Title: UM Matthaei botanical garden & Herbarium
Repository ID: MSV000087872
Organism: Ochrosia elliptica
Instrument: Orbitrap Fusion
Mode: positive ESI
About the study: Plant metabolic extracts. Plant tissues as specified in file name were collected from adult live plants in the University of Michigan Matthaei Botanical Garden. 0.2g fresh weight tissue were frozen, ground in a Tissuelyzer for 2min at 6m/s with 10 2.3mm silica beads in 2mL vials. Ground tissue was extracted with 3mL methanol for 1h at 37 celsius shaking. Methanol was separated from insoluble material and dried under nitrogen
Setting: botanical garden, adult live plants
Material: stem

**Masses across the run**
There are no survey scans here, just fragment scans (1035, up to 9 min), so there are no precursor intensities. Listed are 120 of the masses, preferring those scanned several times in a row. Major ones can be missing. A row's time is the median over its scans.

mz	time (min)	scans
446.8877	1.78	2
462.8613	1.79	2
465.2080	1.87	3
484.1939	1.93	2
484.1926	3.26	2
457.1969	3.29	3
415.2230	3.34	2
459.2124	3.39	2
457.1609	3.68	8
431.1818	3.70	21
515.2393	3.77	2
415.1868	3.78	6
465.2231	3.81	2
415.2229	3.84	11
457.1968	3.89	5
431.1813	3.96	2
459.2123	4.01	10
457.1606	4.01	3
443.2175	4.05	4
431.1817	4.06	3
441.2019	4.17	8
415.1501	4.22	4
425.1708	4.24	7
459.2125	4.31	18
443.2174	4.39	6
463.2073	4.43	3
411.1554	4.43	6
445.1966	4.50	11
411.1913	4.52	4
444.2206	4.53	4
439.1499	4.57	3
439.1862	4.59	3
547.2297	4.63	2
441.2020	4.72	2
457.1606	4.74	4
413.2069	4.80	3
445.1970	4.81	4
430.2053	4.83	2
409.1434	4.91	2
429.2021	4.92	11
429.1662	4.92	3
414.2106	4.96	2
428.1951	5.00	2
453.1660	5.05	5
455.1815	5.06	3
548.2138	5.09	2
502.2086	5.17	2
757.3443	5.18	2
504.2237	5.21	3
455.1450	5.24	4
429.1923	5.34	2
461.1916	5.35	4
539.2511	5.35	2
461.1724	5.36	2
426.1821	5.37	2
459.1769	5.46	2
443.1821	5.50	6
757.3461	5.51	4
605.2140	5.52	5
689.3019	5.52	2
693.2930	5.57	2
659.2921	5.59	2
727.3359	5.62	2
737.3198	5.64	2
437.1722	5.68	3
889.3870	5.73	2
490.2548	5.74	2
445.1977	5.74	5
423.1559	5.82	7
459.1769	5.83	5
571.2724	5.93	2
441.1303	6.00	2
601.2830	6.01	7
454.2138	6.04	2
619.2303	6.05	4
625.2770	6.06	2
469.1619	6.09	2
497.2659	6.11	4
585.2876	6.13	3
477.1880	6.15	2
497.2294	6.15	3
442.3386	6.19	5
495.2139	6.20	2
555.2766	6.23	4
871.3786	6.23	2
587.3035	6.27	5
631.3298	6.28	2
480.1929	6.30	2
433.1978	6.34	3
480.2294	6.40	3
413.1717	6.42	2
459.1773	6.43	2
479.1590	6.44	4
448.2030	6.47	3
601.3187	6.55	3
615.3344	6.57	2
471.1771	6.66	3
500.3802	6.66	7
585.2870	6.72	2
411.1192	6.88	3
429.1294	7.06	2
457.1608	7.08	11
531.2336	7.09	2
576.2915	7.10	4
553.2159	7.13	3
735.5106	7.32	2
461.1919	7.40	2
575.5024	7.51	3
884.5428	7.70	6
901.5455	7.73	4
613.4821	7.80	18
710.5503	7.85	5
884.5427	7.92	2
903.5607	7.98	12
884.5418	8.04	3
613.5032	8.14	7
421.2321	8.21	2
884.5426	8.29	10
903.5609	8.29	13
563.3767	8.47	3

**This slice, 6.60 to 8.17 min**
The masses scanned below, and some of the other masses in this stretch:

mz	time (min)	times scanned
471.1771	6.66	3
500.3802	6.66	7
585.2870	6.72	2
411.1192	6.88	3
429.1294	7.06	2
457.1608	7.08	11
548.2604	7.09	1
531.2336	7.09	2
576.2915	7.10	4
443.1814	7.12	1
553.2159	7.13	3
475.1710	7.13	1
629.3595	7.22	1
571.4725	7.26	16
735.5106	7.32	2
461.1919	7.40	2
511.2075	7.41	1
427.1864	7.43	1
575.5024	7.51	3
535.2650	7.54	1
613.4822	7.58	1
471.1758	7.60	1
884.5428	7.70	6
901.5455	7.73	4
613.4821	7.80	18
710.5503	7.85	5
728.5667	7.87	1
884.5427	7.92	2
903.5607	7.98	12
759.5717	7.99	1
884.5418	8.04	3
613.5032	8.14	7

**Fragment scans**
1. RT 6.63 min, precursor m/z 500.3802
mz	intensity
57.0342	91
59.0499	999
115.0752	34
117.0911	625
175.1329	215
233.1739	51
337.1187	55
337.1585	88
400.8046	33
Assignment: Likely PPG (8), CC(O)COC(C)COC(C)COC(C)COC(C)COC(C)COC(C)COC(C)CO (C24H50O9, [M+NH4]+). Confidence 0.72.
Possible structures for C24H50O9 [M+NH4]+ (probability):
PPG (8), CC(O)COC(C)COC(C)COC(C)COC(C)COC(C)COC(C)COC(C)CO (0.72)
CC(O)COC(C)COC(C)COC(C)COCC(C)OCC(C)OCC(C)OCC(C)O (0.06)
other (0.22)
Peak formulas, by exact mass:
m/z 57.0342 C3H5O+
m/z 59.0499 C3H7O+
m/z 117.0911 C6H13O2+
m/z 175.1329 C9H19O3+
m/z 233.1739 C12H25O4+

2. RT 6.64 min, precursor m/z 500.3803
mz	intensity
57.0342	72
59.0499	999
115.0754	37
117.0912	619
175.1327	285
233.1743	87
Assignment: Likely PPG (8), CC(O)COC(C)COC(C)COC(C)COC(C)COC(C)COC(C)COC(C)CO (C24H50O9, [M+NH4]+). Confidence 0.72.
Possible structures for C24H50O9 [M+NH4]+ (probability):
PPG (8), CC(O)COC(C)COC(C)COC(C)COC(C)COC(C)COC(C)COC(C)CO (0.72)
CC(O)COC(C)COC(C)COC(C)COCC(C)OCC(C)OCC(C)OCC(C)O (0.06)
other (0.22)
Peak formulas, by exact mass:
m/z 57.0342 C3H5O+
m/z 59.0499 C3H7O+
m/z 117.0912 C6H13O2+
m/z 175.1327 C9H19O3+
m/z 233.1743 C12H25O4+

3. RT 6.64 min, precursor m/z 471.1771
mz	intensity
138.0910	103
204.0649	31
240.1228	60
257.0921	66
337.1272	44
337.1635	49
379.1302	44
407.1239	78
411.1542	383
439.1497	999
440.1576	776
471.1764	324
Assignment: Likely formula C24H26N2O8 ([M+H]+, ion C24H27N2O8+). Confidence 0.84.
Peak formulas, by exact mass:
m/z 138.0910 C8H12NO+
m/z 240.1228 C12H18NO4+
m/z 257.0921 C14H13N2O3+
m/z 337.1272 C17H21O7+
m/z 379.1302 C21H19N2O5+
m/z 407.1239 C22H19N2O6+
m/z 411.1542 C22H23N2O6+
m/z 439.1497 C23H23N2O7+
m/z 440.1576 C23H24N2O7+•
m/z 471.1764 C24H27N2O8+ (precursor)

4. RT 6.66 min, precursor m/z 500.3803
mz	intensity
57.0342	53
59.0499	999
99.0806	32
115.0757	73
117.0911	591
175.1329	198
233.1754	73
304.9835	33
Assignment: Likely PPG (8), CC(O)COC(C)COC(C)COC(C)COC(C)COC(C)COC(C)COC(C)CO (C24H50O9, [M+NH4]+). Confidence 0.72. Likely class: Organooxygen compounds.
Possible structures for C24H50O9 [M+NH4]+ (probability):
PPG (8), CC(O)COC(C)COC(C)COC(C)COC(C)COC(C)COC(C)COC(C)CO (0.72)
CC(O)COC(C)COC(C)COC(C)COCC(C)OCC(C)OCC(C)OCC(C)O (0.06)
other (0.22)
Peak formulas, by exact mass:
m/z 57.0342 C3H5O+
m/z 59.0499 C3H7O+
m/z 115.0757 C6H11O2+
m/z 117.0911 C6H13O2+
m/z 175.1329 C9H19O3+
m/z 233.1754 C12H25O4+

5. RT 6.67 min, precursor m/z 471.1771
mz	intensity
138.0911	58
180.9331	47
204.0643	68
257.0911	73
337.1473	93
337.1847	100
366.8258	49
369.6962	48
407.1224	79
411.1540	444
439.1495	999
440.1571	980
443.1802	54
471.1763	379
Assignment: Likely formula C24H26N2O8 ([M+H]+, ion C24H27N2O8+). Confidence 0.83.
Peak formulas, by exact mass:
m/z 138.0911 C8H12NO+
m/z 257.0911 C14H13N2O3+
m/z 407.1224 C22H19N2O6+
m/z 411.1540 C22H23N2O6+
m/z 439.1495 C23H23N2O7+
m/z 440.1571 C23H24N2O7+•
m/z 443.1802 C23H27N2O7+
m/z 471.1763 C24H27N2O8+ (precursor)

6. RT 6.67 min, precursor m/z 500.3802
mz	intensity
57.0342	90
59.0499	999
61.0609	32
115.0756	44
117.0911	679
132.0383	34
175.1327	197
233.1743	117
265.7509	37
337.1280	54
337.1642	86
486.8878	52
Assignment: Likely PPG (8), CC(O)COC(C)COC(C)COC(C)COC(C)COC(C)COC(C)COC(C)CO (C24H50O9, [M+NH4]+). Confidence 0.72.
Possible structures for C24H50O9 [M+NH4]+ (probability):
PPG (8), CC(O)COC(C)COC(C)COC(C)COC(C)COC(C)COC(C)COC(C)CO (0.72)
CC(O)COC(C)COC(C)COC(C)COCC(C)OCC(C)OCC(C)OCC(C)O (0.06)
other (0.22)
Peak formulas, by exact mass:
m/z 57.0342 C3H5O+
m/z 59.0499 C3H7O+
m/z 115.0756 C6H11O2+
m/z 117.0911 C6H13O2+
m/z 175.1327 C9H19O3+
m/z 233.1743 C12H25O4+

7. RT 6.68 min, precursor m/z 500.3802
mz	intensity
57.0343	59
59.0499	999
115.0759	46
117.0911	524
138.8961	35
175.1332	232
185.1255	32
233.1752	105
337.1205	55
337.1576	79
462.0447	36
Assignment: Likely PPG (8), CC(O)COC(C)COC(C)COC(C)COC(C)COC(C)COC(C)COC(C)CO (C24H50O9, [M+NH4]+). Confidence 0.72.
Possible structures for C24H50O9 [M+NH4]+ (probability):
PPG (8), CC(O)COC(C)COC(C)COC(C)COC(C)COC(C)COC(C)COC(C)CO (0.72)
CC(O)COC(C)COC(C)COC(C)COCC(C)OCC(C)OCC(C)OCC(C)O (0.06)
other (0.22)
Peak formulas, by exact mass:
m/z 57.0343 C3H5O+
m/z 59.0499 C3H7O+
m/z 115.0759 C6H11O2+
m/z 117.0911 C6H13O2+
m/z 175.1332 C9H19O3+
m/z 233.1752 C12H25O4+

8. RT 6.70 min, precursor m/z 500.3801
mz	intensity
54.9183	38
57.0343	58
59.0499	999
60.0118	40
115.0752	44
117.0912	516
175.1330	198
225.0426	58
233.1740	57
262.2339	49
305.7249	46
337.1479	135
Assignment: Likely PPG (8), CC(O)COC(C)COC(C)COC(C)COC(C)COC(C)COC(C)COC(C)CO (C24H50O9, [M+NH4]+). Confidence 0.71.
Possible structures for C24H50O9 [M+NH4]+ (probability):
PPG (8), CC(O)COC(C)COC(C)COC(C)COC(C)COC(C)COC(C)COC(C)CO (0.71)
CC(O)COC(C)COC(C)COC(C)COCC(C)OCC(C)OCC(C)OCC(C)O (0.06)
other (0.23)
Peak formulas, by exact mass:
m/z 57.0343 C3H5O+
m/z 59.0499 C3H7O+
m/z 115.0752 C6H11O2+
m/z 117.0912 C6H13O2+
m/z 175.1330 C9H19O3+
m/z 233.1740 C12H25O4+

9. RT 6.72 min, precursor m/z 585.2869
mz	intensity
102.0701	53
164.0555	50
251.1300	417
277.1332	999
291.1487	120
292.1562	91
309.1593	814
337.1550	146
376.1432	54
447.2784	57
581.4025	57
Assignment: Ion formula probably C27H46NaO12+. Another ion of the same compound would help confirm this. Some main peaks are unassigned, so the spectrum may be mixed.

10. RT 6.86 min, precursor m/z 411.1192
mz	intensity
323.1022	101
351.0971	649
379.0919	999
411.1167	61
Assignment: Ion formula probably C21H19N2O7+. Confidence 0.66.
Possible structures for C21H18N2O7 [M+H]+ (probability):
COCc1cc(=O)c(O)c(-c2[nH]c(-c3ccco3)nc2-c2ccc(O)c(OC)c2)o1 (0.07)
COC(=O)C1=Nc2cc(OC)c(OC)cc2C1=Cc1oc(O)c2c(=O)[nH]c(C)cc12 (0.03)
other (0.90)
Peak formulas, by exact mass:
m/z 323.1022 C18H15N2O4+
m/z 351.0971 C19H15N2O5+
m/z 379.0919 C20H15N2O6+
m/z 411.1167 C21H19N2O7+ (precursor)

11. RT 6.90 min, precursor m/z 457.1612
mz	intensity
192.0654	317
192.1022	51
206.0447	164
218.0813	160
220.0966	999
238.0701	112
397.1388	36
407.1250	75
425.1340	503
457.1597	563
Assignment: Likely formula C23H24N2O8 ([M+H]+, ion C23H25N2O8+). Confidence 0.90.
Peak formulas, by exact mass:
m/z 192.0654 C10H10NO3+
m/z 192.1022 C11H14NO2+
m/z 206.0447 C10H8NO4+
m/z 218.0813 C12H12NO3+
m/z 220.0966 C12H14NO3+
m/z 238.0701 C11H12NO5+
m/z 407.1250 C22H19N2O6+
m/z 425.1340 C22H21N2O7+
m/z 457.1597 C23H25N2O8+ (precursor)

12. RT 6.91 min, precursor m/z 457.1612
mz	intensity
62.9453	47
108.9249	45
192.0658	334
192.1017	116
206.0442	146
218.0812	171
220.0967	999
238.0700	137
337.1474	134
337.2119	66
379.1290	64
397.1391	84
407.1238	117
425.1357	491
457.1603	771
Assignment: Likely formula C23H24N2O8 ([M+H]+, ion C23H25N2O8+). Confidence 0.90.
Peak formulas, by exact mass:
m/z 192.0658 C10H10NO3+
m/z 192.1017 C11H14NO2+
m/z 206.0442 C10H8NO4+
m/z 218.0812 C12H12NO3+
m/z 220.0967 C12H14NO3+
m/z 379.1290 C21H19N2O5+
m/z 397.1391 C21H21N2O6+
m/z 407.1238 C22H19N2O6+
m/z 425.1357 C22H21N2O7+
m/z 457.1603 C23H25N2O8+ (precursor)

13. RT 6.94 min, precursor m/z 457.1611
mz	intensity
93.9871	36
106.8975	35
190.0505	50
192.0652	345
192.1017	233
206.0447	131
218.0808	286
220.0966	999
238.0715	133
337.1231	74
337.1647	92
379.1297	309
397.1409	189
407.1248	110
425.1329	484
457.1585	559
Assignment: Likely formula C23H24N2O8 ([M+H]+, ion C23H25N2O8+). Confidence 0.91.
Peak formulas, by exact mass:
m/z 190.0505 C10H8NO3+
m/z 192.0652 C10H10NO3+
m/z 192.1017 C11H14NO2+
m/z 206.0447 C10H8NO4+
m/z 218.0808 C12H12NO3+
m/z 220.0966 C12H14NO3+
m/z 238.0715 C11H12NO5+
m/z 379.1297 C21H19N2O5+
m/z 397.1409 C21H21N2O6+
m/z 407.1248 C22H19N2O6+
m/z 425.1329 C22H21N2O7+
m/z 457.1585 C23H25N2O8+ (precursor)

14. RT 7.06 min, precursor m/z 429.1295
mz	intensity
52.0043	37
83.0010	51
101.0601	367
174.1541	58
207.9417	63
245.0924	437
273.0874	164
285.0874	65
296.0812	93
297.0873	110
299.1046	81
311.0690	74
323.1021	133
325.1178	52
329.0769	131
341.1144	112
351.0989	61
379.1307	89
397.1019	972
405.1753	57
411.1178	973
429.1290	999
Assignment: Neutral losses: H2O to 411.1178, C5H8O4 to 297.0873. Fragments with one fitting formula: 101.0601 C5H9O2+. Formula candidates: C18H27ClNaO8+, score 0.22. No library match.

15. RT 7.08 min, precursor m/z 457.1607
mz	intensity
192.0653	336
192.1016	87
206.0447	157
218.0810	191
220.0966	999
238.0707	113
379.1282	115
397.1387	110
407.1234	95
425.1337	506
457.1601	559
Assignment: Likely formula C23H24N2O8 ([M+H]+, ion C23H25N2O8+). Confidence 0.91.
Peak formulas, by exact mass:
m/z 192.0653 C10H10NO3+
m/z 192.1016 C11H14NO2+
m/z 206.0447 C10H8NO4+
m/z 218.0810 C12H12NO3+
m/z 220.0966 C12H14NO3+
m/z 238.0707 C11H12NO5+
m/z 379.1282 C21H19N2O5+
m/z 397.1387 C21H21N2O6+
m/z 407.1234 C22H19N2O6+
m/z 425.1337 C22H21N2O7+
m/z 457.1601 C23H25N2O8+ (precursor)

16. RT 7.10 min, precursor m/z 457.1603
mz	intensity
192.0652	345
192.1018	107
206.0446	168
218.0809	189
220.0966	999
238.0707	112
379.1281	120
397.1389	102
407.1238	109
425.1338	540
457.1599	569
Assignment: Likely formula C23H24N2O8 ([M+H]+, ion C23H25N2O8+). Confidence 0.91.
Peak formulas, by exact mass:
m/z 192.0652 C10H10NO3+
m/z 192.1018 C11H14NO2+
m/z 206.0446 C10H8NO4+
m/z 218.0809 C12H12NO3+
m/z 220.0966 C12H14NO3+
m/z 238.0707 C11H12NO5+
m/z 379.1281 C21H19N2O5+
m/z 397.1389 C21H21N2O6+
m/z 407.1238 C22H19N2O6+
m/z 425.1338 C22H21N2O7+
m/z 457.1599 C23H25N2O8+ (precursor)

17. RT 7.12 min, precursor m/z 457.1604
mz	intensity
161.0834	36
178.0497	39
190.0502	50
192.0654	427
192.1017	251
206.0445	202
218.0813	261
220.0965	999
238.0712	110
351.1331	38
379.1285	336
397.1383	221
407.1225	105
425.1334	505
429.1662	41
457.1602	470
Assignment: Likely formula C23H24N2O8 ([M+H]+, ion C23H25N2O8+). Confidence 0.91.
Peak formulas, by exact mass:
m/z 190.0502 C10H8NO3+
m/z 192.0654 C10H10NO3+
m/z 192.1017 C11H14NO2+
m/z 206.0445 C10H8NO4+
m/z 218.0813 C12H12NO3+
m/z 220.0965 C12H14NO3+
m/z 238.0712 C11H12NO5+
m/z 379.1285 C21H19N2O5+
m/z 397.1383 C21H21N2O6+
m/z 407.1225 C22H19N2O6+
m/z 425.1334 C22H21N2O7+
m/z 429.1662 C22H25N2O7+
m/z 457.1602 C23H25N2O8+ (precursor)

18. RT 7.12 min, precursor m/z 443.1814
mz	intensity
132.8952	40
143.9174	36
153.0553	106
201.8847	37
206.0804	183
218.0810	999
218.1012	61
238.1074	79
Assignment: Ion formula probably C23H27N2O7+. Confidence 0.65.
Peak formulas, by exact mass:
m/z 153.0553 C8H9O3+
m/z 206.0804 C11H12NO3+
m/z 218.0810 C12H12NO3+
m/z 238.1074 C12H16NO4+

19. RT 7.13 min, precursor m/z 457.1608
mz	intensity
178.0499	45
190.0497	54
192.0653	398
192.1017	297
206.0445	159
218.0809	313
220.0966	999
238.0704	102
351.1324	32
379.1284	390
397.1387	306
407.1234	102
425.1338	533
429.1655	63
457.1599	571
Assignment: Likely formula C23H24N2O8 ([M+H]+, ion C23H25N2O8+). Confidence 0.90.
Peak formulas, by exact mass:
m/z 178.0499 C9H8NO3+
m/z 190.0497 C10H8NO3+
m/z 192.0653 C10H10NO3+
m/z 192.1017 C11H14NO2+
m/z 206.0445 C10H8NO4+
m/z 218.0809 C12H12NO3+
m/z 220.0966 C12H14NO3+
m/z 238.0704 C11H12NO5+
m/z 379.1284 C21H19N2O5+
m/z 397.1387 C21H21N2O6+
m/z 407.1234 C22H19N2O6+
m/z 425.1338 C22H21N2O7+
m/z 429.1655 C22H25N2O7+
m/z 457.1599 C23H25N2O8+ (precursor)

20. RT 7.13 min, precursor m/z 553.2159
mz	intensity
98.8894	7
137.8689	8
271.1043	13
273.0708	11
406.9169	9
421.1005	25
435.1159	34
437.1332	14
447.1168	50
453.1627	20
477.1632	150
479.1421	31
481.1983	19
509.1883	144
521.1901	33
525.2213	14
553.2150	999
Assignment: Neutral losses: CH4O to 521.1901. Formula candidates: C27H34N2NaO9+, score 0.25. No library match.

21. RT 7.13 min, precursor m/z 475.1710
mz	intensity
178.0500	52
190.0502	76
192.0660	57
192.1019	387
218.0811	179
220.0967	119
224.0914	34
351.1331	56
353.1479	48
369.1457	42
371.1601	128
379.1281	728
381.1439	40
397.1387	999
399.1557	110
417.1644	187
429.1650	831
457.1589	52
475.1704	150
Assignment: Ion formula probably C23H27N2O9+. Confidence 0.57.
Peak formulas, by exact mass:
m/z 178.0500 C9H8NO3+
m/z 190.0502 C10H8NO3+
m/z 192.0660 C10H10NO3+
m/z 192.1019 C11H14NO2+
m/z 218.0811 C12H12NO3+
m/z 220.0967 C12H14NO3+
m/z 351.1331 C20H19N2O4+
m/z 369.1457 C20H21N2O5+
m/z 371.1601 C20H23N2O5+
m/z 379.1281 C21H19N2O5+
m/z 397.1387 C21H21N2O6+
m/z 399.1557 C21H23N2O6+
m/z 417.1644 C21H25N2O7+
m/z 429.1650 C22H25N2O7+
m/z 457.1589 C23H25N2O8+
m/z 475.1704 C23H27N2O9+ (precursor)

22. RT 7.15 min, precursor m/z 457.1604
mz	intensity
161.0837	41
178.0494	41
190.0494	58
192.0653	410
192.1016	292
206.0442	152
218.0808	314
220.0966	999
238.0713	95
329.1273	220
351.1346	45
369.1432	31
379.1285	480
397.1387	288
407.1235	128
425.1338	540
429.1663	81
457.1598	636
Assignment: Likely formula C23H24N2O8 ([M+H]+, ion C23H25N2O8+). Confidence 0.89.
Peak formulas, by exact mass:
m/z 178.0494 C9H8NO3+
m/z 190.0494 C10H8NO3+
m/z 192.0653 C10H10NO3+
m/z 192.1016 C11H14NO2+
m/z 206.0442 C10H8NO4+
m/z 218.0808 C12H12NO3+
m/z 220.0966 C12H14NO3+
m/z 238.0713 C11H12NO5+
m/z 329.1273 C21H17N2O2+
m/z 351.1346 C20H19N2O4+
m/z 379.1285 C21H19N2O5+
m/z 397.1387 C21H21N2O6+
m/z 407.1235 C22H19N2O6+
m/z 425.1338 C22H21N2O7+
m/z 429.1663 C22H25N2O7+
m/z 457.1598 C23H25N2O8+ (precursor)

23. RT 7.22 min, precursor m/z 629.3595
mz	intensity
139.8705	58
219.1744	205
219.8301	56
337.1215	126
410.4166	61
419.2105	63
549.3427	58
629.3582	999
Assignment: [M+H-2H2O]+ of C36H54O11; a weak lead is CC1(C)CCC2(C(=O)O)CCC3(C)C(=CCC4C5(C)CC(O)C(OC6OC(C(=O)O)C(O)C(O)C6O)C(C)(C=O)C5CCC43C)C2C1 or something close to it. What was isolated is the M+2 isotope of that ion. Confidence 0.59.

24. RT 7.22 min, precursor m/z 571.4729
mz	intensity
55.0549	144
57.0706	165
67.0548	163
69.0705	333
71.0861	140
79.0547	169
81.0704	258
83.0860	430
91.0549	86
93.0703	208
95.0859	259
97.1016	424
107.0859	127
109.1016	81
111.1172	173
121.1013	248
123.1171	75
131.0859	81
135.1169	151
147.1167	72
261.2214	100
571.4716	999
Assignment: Ion formula C37H63O4+; adduct and structure open. Confidence 0.99.
Peak formulas, by exact mass:
m/z 55.0549 C4H7+
m/z 57.0706 C4H9+
m/z 67.0548 C5H7+
m/z 69.0705 C5H9+
m/z 71.0861 C5H11+
m/z 79.0547 C6H7+
m/z 81.0704 C6H9+
m/z 83.0860 C6H11+
m/z 91.0549 C7H7+
m/z 93.0703 C7H9+
m/z 95.0859 C7H11+
m/z 97.1016 C7H13+
m/z 107.0859 C8H11+
m/z 109.1016 C8H13+
m/z 111.1172 C8H15+
m/z 121.1013 C9H13+
m/z 123.1171 C9H15+
m/z 131.0859 C10H11+
m/z 135.1169 C10H15+
m/z 147.1167 C11H15+
m/z 261.2214 C18H29O+
m/z 571.4716 C37H63O4+ (precursor)

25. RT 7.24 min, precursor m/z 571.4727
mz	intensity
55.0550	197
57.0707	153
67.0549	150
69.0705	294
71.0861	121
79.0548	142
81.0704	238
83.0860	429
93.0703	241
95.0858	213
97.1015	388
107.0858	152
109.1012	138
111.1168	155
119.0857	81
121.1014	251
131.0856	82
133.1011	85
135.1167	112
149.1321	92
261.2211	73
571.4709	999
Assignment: Ion formula C37H63O4+; adduct and structure open. Confidence 0.99. Likely class: Glycerolipids.
Peak formulas, by exact mass:
m/z 55.0550 C4H7+
m/z 57.0707 C4H9+
m/z 67.0549 C5H7+
m/z 69.0705 C5H9+
m/z 71.0861 C5H11+
m/z 79.0548 C6H7+
m/z 81.0704 C6H9+
m/z 83.0860 C6H11+
m/z 93.0703 C7H9+
m/z 95.0858 C7H11+
m/z 97.1015 C7H13+
m/z 107.0858 C8H11+
m/z 109.1012 C8H13+
m/z 111.1168 C8H15+
m/z 119.0857 C9H11+
m/z 121.1014 C9H13+
m/z 131.0856 C10H11+
m/z 133.1011 C10H13+
m/z 135.1167 C10H15+
m/z 149.1321 C11H17+
m/z 261.2211 C18H29O+
m/z 571.4709 C37H63O4+ (precursor)

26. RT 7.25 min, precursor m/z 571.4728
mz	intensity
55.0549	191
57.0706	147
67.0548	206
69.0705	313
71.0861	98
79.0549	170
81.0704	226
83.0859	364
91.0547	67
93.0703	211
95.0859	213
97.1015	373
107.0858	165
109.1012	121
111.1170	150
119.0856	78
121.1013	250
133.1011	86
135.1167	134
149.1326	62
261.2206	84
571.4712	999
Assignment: Ion formula C37H63O4+; adduct and structure open. Confidence 0.99.
Peak formulas, by exact mass:
m/z 55.0549 C4H7+
m/z 57.0706 C4H9+
m/z 67.0548 C5H7+
m/z 69.0705 C5H9+
m/z 71.0861 C5H11+
m/z 79.0549 C6H7+
m/z 81.0704 C6H9+
m/z 83.0859 C6H11+
m/z 91.0547 C7H7+
m/z 93.0703 C7H9+
m/z 95.0859 C7H11+
m/z 97.1015 C7H13+
m/z 107.0858 C8H11+
m/z 109.1012 C8H13+
m/z 111.1170 C8H15+
m/z 119.0856 C9H11+
m/z 121.1013 C9H13+
m/z 133.1011 C10H13+
m/z 135.1167 C10H15+
m/z 149.1326 C11H17+
m/z 261.2206 C18H29O+
m/z 571.4712 C37H63O4+ (precursor)

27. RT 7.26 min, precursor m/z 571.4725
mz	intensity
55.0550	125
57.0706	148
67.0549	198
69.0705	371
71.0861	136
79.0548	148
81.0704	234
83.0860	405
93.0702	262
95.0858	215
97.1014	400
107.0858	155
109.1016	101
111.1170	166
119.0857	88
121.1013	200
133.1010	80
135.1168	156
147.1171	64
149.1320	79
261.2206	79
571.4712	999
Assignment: Ion formula C37H63O4+; adduct and structure open. Confidence 0.99.
Peak formulas, by exact mass:
m/z 55.0550 C4H7+
m/z 57.0706 C4H9+
m/z 67.0549 C5H7+
m/z 69.0705 C5H9+
m/z 71.0861 C5H11+
m/z 79.0548 C6H7+
m/z 81.0704 C6H9+
m/z 83.0860 C6H11+
m/z 93.0702 C7H9+
m/z 95.0858 C7H11+
m/z 97.1014 C7H13+
m/z 107.0858 C8H11+
m/z 109.1016 C8H13+
m/z 111.1170 C8H15+
m/z 119.0857 C9H11+
m/z 121.1013 C9H13+
m/z 133.1010 C10H13+
m/z 135.1168 C10H15+
m/z 147.1171 C11H15+
m/z 149.1320 C11H17+
m/z 261.2206 C18H29O+
m/z 571.4712 C37H63O4+ (precursor)

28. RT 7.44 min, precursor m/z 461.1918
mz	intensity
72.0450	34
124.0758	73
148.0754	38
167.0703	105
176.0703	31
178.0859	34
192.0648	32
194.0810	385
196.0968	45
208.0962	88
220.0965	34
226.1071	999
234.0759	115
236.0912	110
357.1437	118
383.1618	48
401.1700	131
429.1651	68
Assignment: Neutral losses: C2H4O2 to 401.1700. Fragments with one fitting formula: 124.0758 C7H10NO+. Formula candidates: C23H29N2O8+, score 0.37. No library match.

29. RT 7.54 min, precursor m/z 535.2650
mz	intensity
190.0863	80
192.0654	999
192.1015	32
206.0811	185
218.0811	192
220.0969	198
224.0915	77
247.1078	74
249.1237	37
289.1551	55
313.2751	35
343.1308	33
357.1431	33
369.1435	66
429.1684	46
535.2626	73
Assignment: Formula candidates: C27H39N2O9+, score 0.31. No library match.

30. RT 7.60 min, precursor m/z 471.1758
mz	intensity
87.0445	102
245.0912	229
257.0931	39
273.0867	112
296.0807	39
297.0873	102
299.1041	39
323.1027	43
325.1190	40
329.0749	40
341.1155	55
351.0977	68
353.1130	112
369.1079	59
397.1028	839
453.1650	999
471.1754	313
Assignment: Ion formula probably C24H27N2O8+. Confidence 0.68.
Peak formulas, by exact mass:
m/z 87.0445 C4H7O2+
m/z 245.0912 C13H13N2O3+
m/z 273.0867 C14H13N2O4+
m/z 297.0873 C16H13N2O4+
m/z 323.1027 C18H15N2O4+
m/z 351.0977 C19H15N2O5+
m/z 353.1130 C19H17N2O5+
m/z 369.1079 C19H17N2O6+
m/z 397.1028 C20H17N2O7+
m/z 453.1650 C24H25N2O7+
m/z 471.1754 C24H27N2O8+ (precursor)

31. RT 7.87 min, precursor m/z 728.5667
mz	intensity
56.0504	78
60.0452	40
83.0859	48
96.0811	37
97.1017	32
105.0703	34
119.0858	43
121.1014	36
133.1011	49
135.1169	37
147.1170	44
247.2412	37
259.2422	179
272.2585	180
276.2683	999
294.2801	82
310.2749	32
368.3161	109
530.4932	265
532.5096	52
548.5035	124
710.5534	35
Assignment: [M+H]+ of HexCer 35:2;O3, C41H77NO9. Confidence 0.92.
Peak formulas, by exact mass:
m/z 56.0504 C3H6N+
m/z 60.0452 C2H6NO+
m/z 83.0859 C6H11+
m/z 119.0858 C9H11+
m/z 133.1011 C10H13+
m/z 147.1170 C11H15+
m/z 259.2422 C19H31+
m/z 272.2585 C16H34NO2+
m/z 276.2683 C19H34N+
m/z 294.2801 C19H36NO+
m/z 368.3161 C22H42NO3+
m/z 530.4932 C35H64NO2+
m/z 532.5096 C35H66NO2+
m/z 548.5035 C35H66NO3+

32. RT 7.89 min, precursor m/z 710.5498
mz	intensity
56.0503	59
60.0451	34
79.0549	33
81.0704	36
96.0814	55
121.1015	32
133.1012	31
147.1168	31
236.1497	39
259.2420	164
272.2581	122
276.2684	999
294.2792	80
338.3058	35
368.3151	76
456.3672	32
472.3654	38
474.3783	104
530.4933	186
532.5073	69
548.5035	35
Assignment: Fragments with one fitting formula: 96.0814 C6H10N+, 56.0503 C3H6N+. Formula candidates: C41H77NO6P+, score 0.35. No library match.

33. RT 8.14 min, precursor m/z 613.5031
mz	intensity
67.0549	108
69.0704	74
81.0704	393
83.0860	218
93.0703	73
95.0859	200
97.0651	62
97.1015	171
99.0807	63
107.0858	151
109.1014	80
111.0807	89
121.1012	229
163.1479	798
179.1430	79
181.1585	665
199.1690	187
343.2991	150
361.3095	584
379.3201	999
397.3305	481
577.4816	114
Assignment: Likely formula C36H68O7 ([M+H]+, ion C36H69O7+). Confidence 0.84.
Peak formulas, by exact mass:
m/z 67.0549 C5H7+
m/z 69.0704 C5H9+
m/z 81.0704 C6H9+
m/z 83.0860 C6H11+
m/z 93.0703 C7H9+
m/z 95.0859 C7H11+
m/z 97.0651 C6H9O+
m/z 97.1015 C7H13+
m/z 99.0807 C6H11O+
m/z 107.0858 C8H11+
m/z 109.1014 C8H13+
m/z 111.0807 C7H11O+
m/z 121.1012 C9H13+
m/z 163.1479 C12H19+
m/z 179.1430 C12H19O+
m/z 181.1585 C12H21O+
m/z 199.1690 C12H23O2+
m/z 379.3201 C24H43O3+
m/z 397.3305 C24H45O4+
m/z 577.4816 C36H65O5+

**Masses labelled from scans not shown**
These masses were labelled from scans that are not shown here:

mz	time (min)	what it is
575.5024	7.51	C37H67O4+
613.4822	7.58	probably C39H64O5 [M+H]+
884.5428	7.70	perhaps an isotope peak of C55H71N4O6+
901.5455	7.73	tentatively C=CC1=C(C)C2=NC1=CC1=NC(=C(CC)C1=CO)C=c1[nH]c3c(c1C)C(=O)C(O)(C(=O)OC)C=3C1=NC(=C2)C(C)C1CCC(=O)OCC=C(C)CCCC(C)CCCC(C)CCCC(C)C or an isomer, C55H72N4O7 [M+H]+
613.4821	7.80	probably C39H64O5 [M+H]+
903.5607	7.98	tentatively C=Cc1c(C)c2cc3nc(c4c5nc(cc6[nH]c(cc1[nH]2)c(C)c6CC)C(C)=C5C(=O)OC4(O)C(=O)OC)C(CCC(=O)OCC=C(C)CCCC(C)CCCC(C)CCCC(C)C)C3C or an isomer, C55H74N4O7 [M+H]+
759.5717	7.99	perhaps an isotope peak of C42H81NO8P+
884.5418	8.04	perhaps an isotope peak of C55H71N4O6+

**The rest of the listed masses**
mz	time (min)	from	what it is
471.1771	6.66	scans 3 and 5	probably C24H26N2O8 [M+H]+
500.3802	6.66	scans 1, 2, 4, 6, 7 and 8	likely PPG (8), C24H50O9 [M+NH4]+, usually a lab contaminant
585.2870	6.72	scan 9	tentatively C27H46NaO12+ (the spectrum may be mixed)
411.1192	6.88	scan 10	tentatively C21H19N2O7+
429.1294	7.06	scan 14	unlabelled
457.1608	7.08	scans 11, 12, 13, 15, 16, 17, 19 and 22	probably C23H24N2O8 [M+H]+
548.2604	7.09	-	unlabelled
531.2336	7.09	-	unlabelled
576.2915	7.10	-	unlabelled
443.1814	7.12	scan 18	tentatively C23H27N2O7+
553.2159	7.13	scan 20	unlabelled
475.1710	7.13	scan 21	tentatively C23H27N2O9+
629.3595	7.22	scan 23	perhaps an isotope peak of C36H51O9+
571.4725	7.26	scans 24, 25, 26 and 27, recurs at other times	C37H63O4+ (perhaps background, or a peak's tail)
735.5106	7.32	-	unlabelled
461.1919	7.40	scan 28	unlabelled
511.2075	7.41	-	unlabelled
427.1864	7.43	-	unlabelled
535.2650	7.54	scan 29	unlabelled
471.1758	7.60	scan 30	tentatively C24H27N2O8+
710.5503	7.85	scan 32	unlabelled
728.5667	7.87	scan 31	HexCer 35:2;O3, C41H77NO9 [M+H]+
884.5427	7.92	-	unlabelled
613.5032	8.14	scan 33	probably C36H68O7 [M+H]+